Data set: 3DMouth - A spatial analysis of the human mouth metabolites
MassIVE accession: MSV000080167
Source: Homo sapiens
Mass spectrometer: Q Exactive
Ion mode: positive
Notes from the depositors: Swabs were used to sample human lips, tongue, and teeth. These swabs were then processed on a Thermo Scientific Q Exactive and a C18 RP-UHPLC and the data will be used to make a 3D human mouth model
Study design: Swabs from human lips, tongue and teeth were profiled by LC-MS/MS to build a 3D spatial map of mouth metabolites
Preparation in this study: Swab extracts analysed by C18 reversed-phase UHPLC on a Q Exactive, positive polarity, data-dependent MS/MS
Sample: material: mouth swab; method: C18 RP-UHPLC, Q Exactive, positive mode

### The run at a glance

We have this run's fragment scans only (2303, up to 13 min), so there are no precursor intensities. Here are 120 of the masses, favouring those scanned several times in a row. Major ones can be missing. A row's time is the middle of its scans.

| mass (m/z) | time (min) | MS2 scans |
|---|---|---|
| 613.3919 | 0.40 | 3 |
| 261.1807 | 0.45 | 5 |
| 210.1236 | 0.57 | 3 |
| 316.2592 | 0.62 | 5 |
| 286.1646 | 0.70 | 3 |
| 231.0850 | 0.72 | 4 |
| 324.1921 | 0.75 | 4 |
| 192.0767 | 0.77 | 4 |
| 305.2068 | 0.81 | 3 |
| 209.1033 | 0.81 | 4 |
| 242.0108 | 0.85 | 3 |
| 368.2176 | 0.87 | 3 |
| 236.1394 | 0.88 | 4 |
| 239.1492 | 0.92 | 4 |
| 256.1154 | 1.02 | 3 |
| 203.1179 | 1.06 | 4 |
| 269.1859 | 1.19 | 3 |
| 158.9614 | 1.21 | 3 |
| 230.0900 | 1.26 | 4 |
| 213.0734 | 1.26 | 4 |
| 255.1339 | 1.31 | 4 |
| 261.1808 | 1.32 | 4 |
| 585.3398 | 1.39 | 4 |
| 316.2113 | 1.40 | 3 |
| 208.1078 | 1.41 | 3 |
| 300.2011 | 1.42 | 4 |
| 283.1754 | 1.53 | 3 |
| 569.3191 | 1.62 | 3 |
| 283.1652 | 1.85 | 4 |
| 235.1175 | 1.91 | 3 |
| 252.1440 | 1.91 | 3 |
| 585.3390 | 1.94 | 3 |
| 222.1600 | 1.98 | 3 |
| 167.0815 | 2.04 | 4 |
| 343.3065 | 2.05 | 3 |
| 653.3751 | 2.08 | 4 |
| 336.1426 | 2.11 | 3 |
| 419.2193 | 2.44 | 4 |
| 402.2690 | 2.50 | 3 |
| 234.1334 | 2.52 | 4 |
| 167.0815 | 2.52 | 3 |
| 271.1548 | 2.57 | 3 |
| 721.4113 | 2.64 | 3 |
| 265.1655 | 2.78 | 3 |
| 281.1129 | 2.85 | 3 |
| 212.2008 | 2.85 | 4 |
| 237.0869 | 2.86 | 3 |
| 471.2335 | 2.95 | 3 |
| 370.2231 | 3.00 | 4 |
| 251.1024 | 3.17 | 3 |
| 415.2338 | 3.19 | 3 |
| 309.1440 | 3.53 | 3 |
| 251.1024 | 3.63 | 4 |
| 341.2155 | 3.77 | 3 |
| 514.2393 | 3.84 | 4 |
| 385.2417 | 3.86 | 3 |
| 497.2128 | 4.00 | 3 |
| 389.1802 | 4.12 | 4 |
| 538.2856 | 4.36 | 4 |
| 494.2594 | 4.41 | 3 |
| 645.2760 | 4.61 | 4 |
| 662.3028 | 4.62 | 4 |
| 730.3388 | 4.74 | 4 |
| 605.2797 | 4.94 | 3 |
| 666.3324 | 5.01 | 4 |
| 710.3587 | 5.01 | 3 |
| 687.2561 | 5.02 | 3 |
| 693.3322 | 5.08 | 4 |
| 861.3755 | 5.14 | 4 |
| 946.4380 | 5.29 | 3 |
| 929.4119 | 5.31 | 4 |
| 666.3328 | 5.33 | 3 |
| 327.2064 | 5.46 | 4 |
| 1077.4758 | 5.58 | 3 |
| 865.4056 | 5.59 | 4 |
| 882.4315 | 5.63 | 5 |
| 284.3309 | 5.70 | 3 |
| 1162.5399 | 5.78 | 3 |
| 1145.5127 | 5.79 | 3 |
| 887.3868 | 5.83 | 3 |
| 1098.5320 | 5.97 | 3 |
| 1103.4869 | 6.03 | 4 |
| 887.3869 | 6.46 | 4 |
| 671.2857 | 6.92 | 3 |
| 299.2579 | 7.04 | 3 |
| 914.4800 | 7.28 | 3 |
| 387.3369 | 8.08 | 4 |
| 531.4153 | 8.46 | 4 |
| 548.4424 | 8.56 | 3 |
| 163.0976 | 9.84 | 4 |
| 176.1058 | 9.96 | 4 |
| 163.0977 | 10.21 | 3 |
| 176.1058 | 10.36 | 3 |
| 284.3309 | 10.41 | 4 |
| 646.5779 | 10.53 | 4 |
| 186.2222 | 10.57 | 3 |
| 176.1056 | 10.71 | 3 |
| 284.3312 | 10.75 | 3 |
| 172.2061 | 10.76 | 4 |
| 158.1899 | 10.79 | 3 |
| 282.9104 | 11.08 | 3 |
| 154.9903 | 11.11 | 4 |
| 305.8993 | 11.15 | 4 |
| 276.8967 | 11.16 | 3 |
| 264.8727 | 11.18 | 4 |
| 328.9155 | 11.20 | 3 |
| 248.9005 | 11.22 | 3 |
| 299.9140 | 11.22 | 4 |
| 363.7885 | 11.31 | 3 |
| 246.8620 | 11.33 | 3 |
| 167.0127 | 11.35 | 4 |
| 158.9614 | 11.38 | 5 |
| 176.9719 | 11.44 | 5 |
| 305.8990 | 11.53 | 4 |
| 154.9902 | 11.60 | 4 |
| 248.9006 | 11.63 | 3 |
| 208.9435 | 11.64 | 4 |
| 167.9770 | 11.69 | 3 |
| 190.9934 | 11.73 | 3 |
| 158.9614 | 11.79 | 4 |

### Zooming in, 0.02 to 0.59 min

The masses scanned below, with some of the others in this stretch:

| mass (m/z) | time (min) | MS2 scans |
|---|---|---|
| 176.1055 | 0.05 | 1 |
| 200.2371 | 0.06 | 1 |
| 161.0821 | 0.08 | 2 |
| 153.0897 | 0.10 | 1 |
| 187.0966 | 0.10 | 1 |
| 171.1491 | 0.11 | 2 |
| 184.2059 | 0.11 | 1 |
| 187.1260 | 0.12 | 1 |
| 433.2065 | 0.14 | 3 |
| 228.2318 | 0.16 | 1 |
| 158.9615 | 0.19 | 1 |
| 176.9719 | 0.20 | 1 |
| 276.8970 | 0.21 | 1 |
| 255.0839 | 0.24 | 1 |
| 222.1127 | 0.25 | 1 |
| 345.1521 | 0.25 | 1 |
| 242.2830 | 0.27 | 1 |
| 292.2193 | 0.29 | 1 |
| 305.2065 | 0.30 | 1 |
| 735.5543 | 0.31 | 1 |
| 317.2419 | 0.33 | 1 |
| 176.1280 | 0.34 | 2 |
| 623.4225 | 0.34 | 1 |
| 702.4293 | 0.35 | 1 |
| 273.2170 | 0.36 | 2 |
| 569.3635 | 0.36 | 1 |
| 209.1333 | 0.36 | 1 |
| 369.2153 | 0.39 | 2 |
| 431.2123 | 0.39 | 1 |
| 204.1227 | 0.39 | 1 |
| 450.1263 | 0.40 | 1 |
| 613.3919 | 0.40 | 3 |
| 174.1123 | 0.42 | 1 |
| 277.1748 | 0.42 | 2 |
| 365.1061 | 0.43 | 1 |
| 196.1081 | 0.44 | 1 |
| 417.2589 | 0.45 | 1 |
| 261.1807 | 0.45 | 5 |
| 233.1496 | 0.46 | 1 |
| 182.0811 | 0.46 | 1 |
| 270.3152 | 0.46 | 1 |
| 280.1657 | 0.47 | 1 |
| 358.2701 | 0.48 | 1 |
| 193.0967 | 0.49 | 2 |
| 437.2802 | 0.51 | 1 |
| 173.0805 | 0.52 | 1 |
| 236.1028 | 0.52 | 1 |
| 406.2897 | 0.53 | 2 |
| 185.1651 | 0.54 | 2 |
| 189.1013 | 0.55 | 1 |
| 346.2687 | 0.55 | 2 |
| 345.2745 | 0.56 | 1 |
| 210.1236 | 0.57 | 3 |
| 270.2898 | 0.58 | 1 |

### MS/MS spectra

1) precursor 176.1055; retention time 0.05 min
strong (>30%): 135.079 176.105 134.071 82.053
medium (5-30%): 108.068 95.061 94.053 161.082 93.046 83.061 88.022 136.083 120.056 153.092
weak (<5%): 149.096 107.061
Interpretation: Unknown.

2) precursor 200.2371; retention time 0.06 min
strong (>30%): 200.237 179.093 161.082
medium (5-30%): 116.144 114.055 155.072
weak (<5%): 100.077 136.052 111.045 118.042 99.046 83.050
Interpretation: Tentative composition C13H30N+. A better scan would help confirm this.

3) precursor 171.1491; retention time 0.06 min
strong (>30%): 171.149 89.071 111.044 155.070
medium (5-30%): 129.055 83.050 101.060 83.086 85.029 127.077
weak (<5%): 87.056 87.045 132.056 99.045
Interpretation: Tentative composition C9H19N2O+.

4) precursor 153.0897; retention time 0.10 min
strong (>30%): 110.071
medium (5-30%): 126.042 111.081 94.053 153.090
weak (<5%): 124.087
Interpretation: Ion C9H13O2+, likely [M+H]+ of C9H12O2; structure open.

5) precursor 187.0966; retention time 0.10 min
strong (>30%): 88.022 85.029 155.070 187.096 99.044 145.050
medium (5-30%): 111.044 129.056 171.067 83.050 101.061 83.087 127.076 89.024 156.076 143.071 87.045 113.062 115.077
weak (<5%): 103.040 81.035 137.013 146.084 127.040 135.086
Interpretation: Ion C9H15O4+, likely [M+H]+ of C9H14O4; structure open.
Possible structures for C9H14O4 [M+H]+ (probability): 4-(1-methoxyethoxy)-2,5-dimethylfuran-3-one, COC(C)OC1=C(C)OC(C)C1=O: 16% | something else: 84%
Annotated peaks: 81.035 C5H5O+ | 83.050 C5H7O+ | 83.087 C6H11+ | 85.029 C4H5O2+ | 87.045 C4H7O2+ | 99.044 C5H7O2+ (loss of C4H8O2) | 101.061 C5H9O2+ (loss of C4H6O2) | 103.040 C4H7O3+ (loss of C5H8O) | 111.044 C6H7O2+ (loss of C3H8O2) | 115.077 C6H11O2+ (loss of C3H4O2) | 127.040 C6H7O3+ (loss of C3H8O) | 127.076 C7H11O2+ (loss of C2H4O2) | 129.056 C6H9O3+ (loss of C3H6O) | 143.071 C7H11O3+ (loss of C2H4O) | 145.050 C6H9O4+ (loss of C3H6) | 187.096 C9H15O4+ (precursor)

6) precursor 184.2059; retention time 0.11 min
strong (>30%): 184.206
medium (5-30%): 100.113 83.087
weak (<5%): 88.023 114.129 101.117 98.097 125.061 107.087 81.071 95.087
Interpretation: Ion C12H26N+, likely [M+H]+ of C12H25N; structure open.
Possible structures for C12H25N [M+H]+ (probability): N-hex-5-enylhexan-1-amine, C=CCCCCNCCCCCC: 10% | something else: 90%
Annotated peaks: 81.071 C6H9+ | 83.087 C6H11+ | 95.087 C7H11+ | 98.097 C6H12N+ (loss of C6H14) | 100.113 C6H14N+ (loss of C6H12) | 114.129 C7H16N+ (loss of C5H10) | 184.206 C12H26N+ (precursor)

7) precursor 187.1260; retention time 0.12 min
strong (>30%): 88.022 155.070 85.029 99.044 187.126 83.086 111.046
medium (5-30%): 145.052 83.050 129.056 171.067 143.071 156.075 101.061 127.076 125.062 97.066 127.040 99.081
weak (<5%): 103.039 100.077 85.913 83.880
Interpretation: Likely inorganic or metal-containing ion. A better scan would help confirm this.

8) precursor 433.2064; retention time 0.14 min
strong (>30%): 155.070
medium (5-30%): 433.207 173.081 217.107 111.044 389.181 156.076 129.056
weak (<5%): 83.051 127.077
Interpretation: Tentatively 1,4,7,14,17,20-hexaoxacyclohexacosane-8,13,21,26-tetrone, O=C1CCCCC(=O)OCCOCCOC(=O)CCCCC(=O)OCCOCCO1 (C20H32O10, [M+H]+). Class: Carboxylic acids and derivatives.
Possible structures for C20H32O10 [M+H]+ (probability): 1,4,7,14,17,20-hexaoxacyclohexacosane-8,13,21,26-tetrone, O=C1CCCCC(=O)OCCOCCOC(=O)CCCCC(=O)OCCOCCO1: 67% | something else: 33%
Annotated peaks: 83.051 C5H7O+ | 111.044 C6H7O2+ | 127.077 C7H11O2+ | 129.056 C6H9O3+ | 173.081 C8H13O4+ | 217.107 C10H17O5+ | 389.181 C18H29O9+ (loss of C2H4O) | 433.207 C20H33O10+ (precursor)

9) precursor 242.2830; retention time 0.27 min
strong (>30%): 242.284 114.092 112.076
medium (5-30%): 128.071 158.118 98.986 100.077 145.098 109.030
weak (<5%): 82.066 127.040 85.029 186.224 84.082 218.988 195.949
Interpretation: Tentative composition C16H36N+. A better scan would help confirm this. Some main peaks are unassigned, so the spectrum may be mixed.

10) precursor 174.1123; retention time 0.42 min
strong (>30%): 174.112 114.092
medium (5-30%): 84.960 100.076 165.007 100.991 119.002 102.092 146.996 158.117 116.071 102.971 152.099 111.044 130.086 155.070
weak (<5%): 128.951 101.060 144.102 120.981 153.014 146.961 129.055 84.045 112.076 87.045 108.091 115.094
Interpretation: Ion C8H16NO3+, likely [M+H]+ of C8H15NO3; structure open.

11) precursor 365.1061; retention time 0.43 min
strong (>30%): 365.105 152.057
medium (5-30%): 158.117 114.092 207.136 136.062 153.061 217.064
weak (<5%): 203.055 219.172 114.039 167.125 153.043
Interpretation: Ion formula C12H22NaO11+; adduct and structure open. A better scan would help confirm this.

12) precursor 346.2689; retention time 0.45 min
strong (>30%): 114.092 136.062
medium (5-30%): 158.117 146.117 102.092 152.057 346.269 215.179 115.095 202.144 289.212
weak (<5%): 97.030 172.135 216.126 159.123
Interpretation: Ranked ion formulas (unconfirmed): C17H36N3O4+, score 0.25.

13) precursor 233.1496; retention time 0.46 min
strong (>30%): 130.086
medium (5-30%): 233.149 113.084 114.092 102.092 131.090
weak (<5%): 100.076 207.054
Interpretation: Ion C10H21N2O4+, likely [M+H]+ of C10H20N2O4; structure open.
Possible structures for C10H20N2O4 [M+H]+ (probability): [O-][N+]1(CC[N+]2([O-])CCOCC2)CCOCC1 (in silico): 12% | something else: 88%
Annotated peaks: 102.092 C5H12NO+ | 114.092 C6H12NO+ | 130.086 C6H12NO2+ | 233.149 C10H21N2O4+ (precursor)

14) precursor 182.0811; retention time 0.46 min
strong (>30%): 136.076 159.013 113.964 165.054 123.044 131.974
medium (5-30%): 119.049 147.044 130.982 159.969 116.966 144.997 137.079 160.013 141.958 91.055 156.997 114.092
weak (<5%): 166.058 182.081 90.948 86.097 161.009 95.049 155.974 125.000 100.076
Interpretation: Tentatively Tyrosine, NC(Cc1ccc(O)cc1)C(=O)O (C9H11NO3, [M+H]+). Some main peaks are unassigned, so the spectrum may be mixed.

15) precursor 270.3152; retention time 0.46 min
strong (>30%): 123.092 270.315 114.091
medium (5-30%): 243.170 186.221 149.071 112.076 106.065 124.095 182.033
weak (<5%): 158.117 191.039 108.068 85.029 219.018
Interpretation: Tentative composition C18H40N+. A better scan would help confirm this. Some main peaks are unassigned, so the spectrum may be mixed.

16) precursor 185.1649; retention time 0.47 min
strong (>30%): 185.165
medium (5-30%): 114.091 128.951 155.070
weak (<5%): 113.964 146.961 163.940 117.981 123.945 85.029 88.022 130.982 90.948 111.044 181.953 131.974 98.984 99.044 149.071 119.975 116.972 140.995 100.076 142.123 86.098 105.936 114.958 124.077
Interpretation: Tentative composition C10H21N2O+.

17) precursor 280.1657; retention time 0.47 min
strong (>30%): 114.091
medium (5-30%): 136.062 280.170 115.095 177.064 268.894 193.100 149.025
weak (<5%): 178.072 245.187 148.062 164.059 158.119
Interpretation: Tentative composition C14H22N3O3+.
Annotated peaks: 114.091 C6H12NO+ | 280.170 C14H22N3O3+ (precursor)

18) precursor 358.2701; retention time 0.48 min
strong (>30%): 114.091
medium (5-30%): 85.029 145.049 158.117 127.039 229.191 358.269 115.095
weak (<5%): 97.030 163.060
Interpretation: Ranked ion formulas (unconfirmed): C18H36N3O4+, score 0.57. Top candidate: [M+H]+ of C18H35N3O4. Under C18H36N3O4+: fragment formulas: 229.191 C12H25N2O2+, 158.117 C8H16NO2+, 145.049 C6H9O4+, 127.039 C6H7O3+, 114.091 C6H12NO+, 97.030 C5H5O2+, 85.029 C4H5O2+.

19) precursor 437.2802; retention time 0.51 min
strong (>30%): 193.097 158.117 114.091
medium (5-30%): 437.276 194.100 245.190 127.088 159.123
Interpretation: Tentative composition C22H37N4O5+.
Annotated peaks: 114.091 C6H12NO+ | 127.088 C6H11N2O+ | 158.117 C8H16NO2+ | 193.097 C10H13N2O2+ | 245.190 C17H25O+ | 437.276 C22H37N4O5+ (precursor)

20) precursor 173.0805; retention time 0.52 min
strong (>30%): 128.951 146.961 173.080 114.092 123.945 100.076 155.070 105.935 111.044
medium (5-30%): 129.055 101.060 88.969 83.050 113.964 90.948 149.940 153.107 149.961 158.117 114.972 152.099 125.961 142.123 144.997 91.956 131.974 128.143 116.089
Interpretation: Ion formula C8H13O4+; adduct and structure open. A better scan would help confirm this. Some main peaks are unassigned, so the spectrum may be mixed.

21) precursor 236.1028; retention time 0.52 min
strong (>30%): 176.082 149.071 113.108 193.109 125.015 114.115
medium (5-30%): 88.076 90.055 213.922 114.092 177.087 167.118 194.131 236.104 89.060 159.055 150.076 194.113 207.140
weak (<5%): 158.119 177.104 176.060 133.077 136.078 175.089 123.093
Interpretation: Neutral losses: C2H4O2 to 176.082. Ranked ion formulas (unconfirmed): C11H14N3O3+, score 0.67. Top candidate: [M+H]+ of C11H13N3O3. Under C11H14N3O3+: assigned product ions: 176.082 C9H10N3O+, 159.055 C9H7N2O+, 149.071 C8H9N2O+, 90.055 C3H8NO2+, 88.076 C4H10NO+.

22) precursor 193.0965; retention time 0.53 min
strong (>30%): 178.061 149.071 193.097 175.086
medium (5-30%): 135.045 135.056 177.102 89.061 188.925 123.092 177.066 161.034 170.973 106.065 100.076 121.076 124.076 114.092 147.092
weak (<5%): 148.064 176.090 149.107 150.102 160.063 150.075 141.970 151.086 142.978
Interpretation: Ion C10H13N2O2+, likely [M+H]+ of C10H12N2O2; structure open.
Annotated peaks: 100.076 C5H10NO+ (loss of C5H3NO) | 106.065 C7H8N+ (loss of C3H5NO2) | 121.076 C7H9N2+ (loss of C3H4O2) | 123.092 C7H11N2+ (loss of C3H2O2) | 124.076 C7H10NO+ (loss of C3H3NO) | 135.045 C8H7O2+ (loss of C2H6N2) | 135.056 C7H7N2O+ (loss of C3H6O) | 147.092 C9H11N2+ (loss of CH2O2) | 149.071 C8H9N2O+ (loss of C2H4O) | 149.107 C9H13N2+ (loss of CO2) | 151.086 C8H11N2O+ (loss of C2H2O) | 175.086 C10H11N2O+ (loss of H2O) | 177.066 C9H9N2O2+ (loss of CH4) | 193.097 C10H13N2O2+ (precursor)

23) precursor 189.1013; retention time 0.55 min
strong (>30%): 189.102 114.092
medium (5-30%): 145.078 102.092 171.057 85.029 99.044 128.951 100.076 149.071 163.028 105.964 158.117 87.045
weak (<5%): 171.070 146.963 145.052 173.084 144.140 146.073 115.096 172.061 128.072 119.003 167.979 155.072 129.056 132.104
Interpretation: Tentative composition C11H13N2O+. A better scan would help confirm this.

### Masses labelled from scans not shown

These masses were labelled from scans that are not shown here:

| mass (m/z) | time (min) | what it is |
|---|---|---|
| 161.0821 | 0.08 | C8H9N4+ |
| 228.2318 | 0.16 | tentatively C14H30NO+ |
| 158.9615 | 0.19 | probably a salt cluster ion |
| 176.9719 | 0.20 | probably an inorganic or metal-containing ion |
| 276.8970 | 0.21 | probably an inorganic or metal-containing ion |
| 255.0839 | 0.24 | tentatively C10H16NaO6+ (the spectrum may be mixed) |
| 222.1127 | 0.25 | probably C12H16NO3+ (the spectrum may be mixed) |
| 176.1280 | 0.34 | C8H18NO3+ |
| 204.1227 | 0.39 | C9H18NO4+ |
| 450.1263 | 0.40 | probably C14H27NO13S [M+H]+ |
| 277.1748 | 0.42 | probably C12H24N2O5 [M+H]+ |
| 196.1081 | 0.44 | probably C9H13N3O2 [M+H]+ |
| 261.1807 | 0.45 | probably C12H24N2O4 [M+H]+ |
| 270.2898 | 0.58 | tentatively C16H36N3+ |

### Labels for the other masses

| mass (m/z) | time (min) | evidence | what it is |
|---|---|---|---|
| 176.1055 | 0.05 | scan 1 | unlabelled |
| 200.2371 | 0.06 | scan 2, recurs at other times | tentatively C13H30N+ (perhaps background, or a peak's tail) |
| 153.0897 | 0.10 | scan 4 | probably C9H12O2 [M+H]+ |
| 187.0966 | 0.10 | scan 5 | probably C9H14O4 [M+H]+ |
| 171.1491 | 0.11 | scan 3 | tentatively C9H19N2O+ |
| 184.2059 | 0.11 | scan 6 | probably C12H25N [M+H]+ |
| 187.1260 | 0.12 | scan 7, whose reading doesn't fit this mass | unlabelled |
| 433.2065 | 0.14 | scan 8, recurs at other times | tentatively 1,4,7,14,17,20-hexaoxacyclohexacosane-8,13,21,26-tetrone, C20H32O10 [M+H]+, usually a lab contaminant (perhaps background, or a peak's tail) |
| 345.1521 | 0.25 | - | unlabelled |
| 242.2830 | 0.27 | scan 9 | tentatively C16H36N+ (the spectrum may be mixed) |
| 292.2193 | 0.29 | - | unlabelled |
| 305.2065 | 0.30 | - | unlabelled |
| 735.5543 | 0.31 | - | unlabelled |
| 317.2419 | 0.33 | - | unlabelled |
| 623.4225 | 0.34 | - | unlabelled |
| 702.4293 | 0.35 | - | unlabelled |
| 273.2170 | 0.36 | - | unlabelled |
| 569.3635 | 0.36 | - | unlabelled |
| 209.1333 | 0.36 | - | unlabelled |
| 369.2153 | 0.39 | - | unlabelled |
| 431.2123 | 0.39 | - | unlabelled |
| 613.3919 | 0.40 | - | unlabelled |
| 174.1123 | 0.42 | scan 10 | probably C8H15NO3 [M+H]+ |
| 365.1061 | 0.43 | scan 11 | probably C12H22NaO11+ |
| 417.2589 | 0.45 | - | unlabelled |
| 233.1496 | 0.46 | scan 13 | probably C10H20N2O4 [M+H]+ |
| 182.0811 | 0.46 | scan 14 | tentatively Tyrosine, C9H11NO3 [M+H]+ (the spectrum may be mixed) |
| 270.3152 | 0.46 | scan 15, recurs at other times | tentatively C18H40N+ (the spectrum may be mixed) (perhaps background, or a peak's tail) |
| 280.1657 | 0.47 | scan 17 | tentatively C14H22N3O3+ |
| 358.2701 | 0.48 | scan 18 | unlabelled |
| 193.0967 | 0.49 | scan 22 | probably C10H12N2O2 [M+H]+ |
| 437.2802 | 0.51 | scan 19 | tentatively C22H37N4O5+ |
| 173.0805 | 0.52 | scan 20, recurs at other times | probably C8H13O4+ (the spectrum may be mixed) (perhaps background, or a peak's tail) |
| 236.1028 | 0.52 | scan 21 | unlabelled |
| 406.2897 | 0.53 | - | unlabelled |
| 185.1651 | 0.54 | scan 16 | tentatively C10H21N2O+ |
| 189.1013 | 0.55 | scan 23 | tentatively C11H13N2O+ |
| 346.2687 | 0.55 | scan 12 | unlabelled |
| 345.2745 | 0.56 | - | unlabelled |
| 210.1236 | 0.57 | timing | probably [M+NH4]+ of the molecule that gives 193.0967 (C10H12N2O2) |

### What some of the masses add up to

- At 0.49 min, 2 masses probably come from one molecule, C10H12N2O2: 193.0967 [M+H]+ and 210.1236 [M+NH4]+.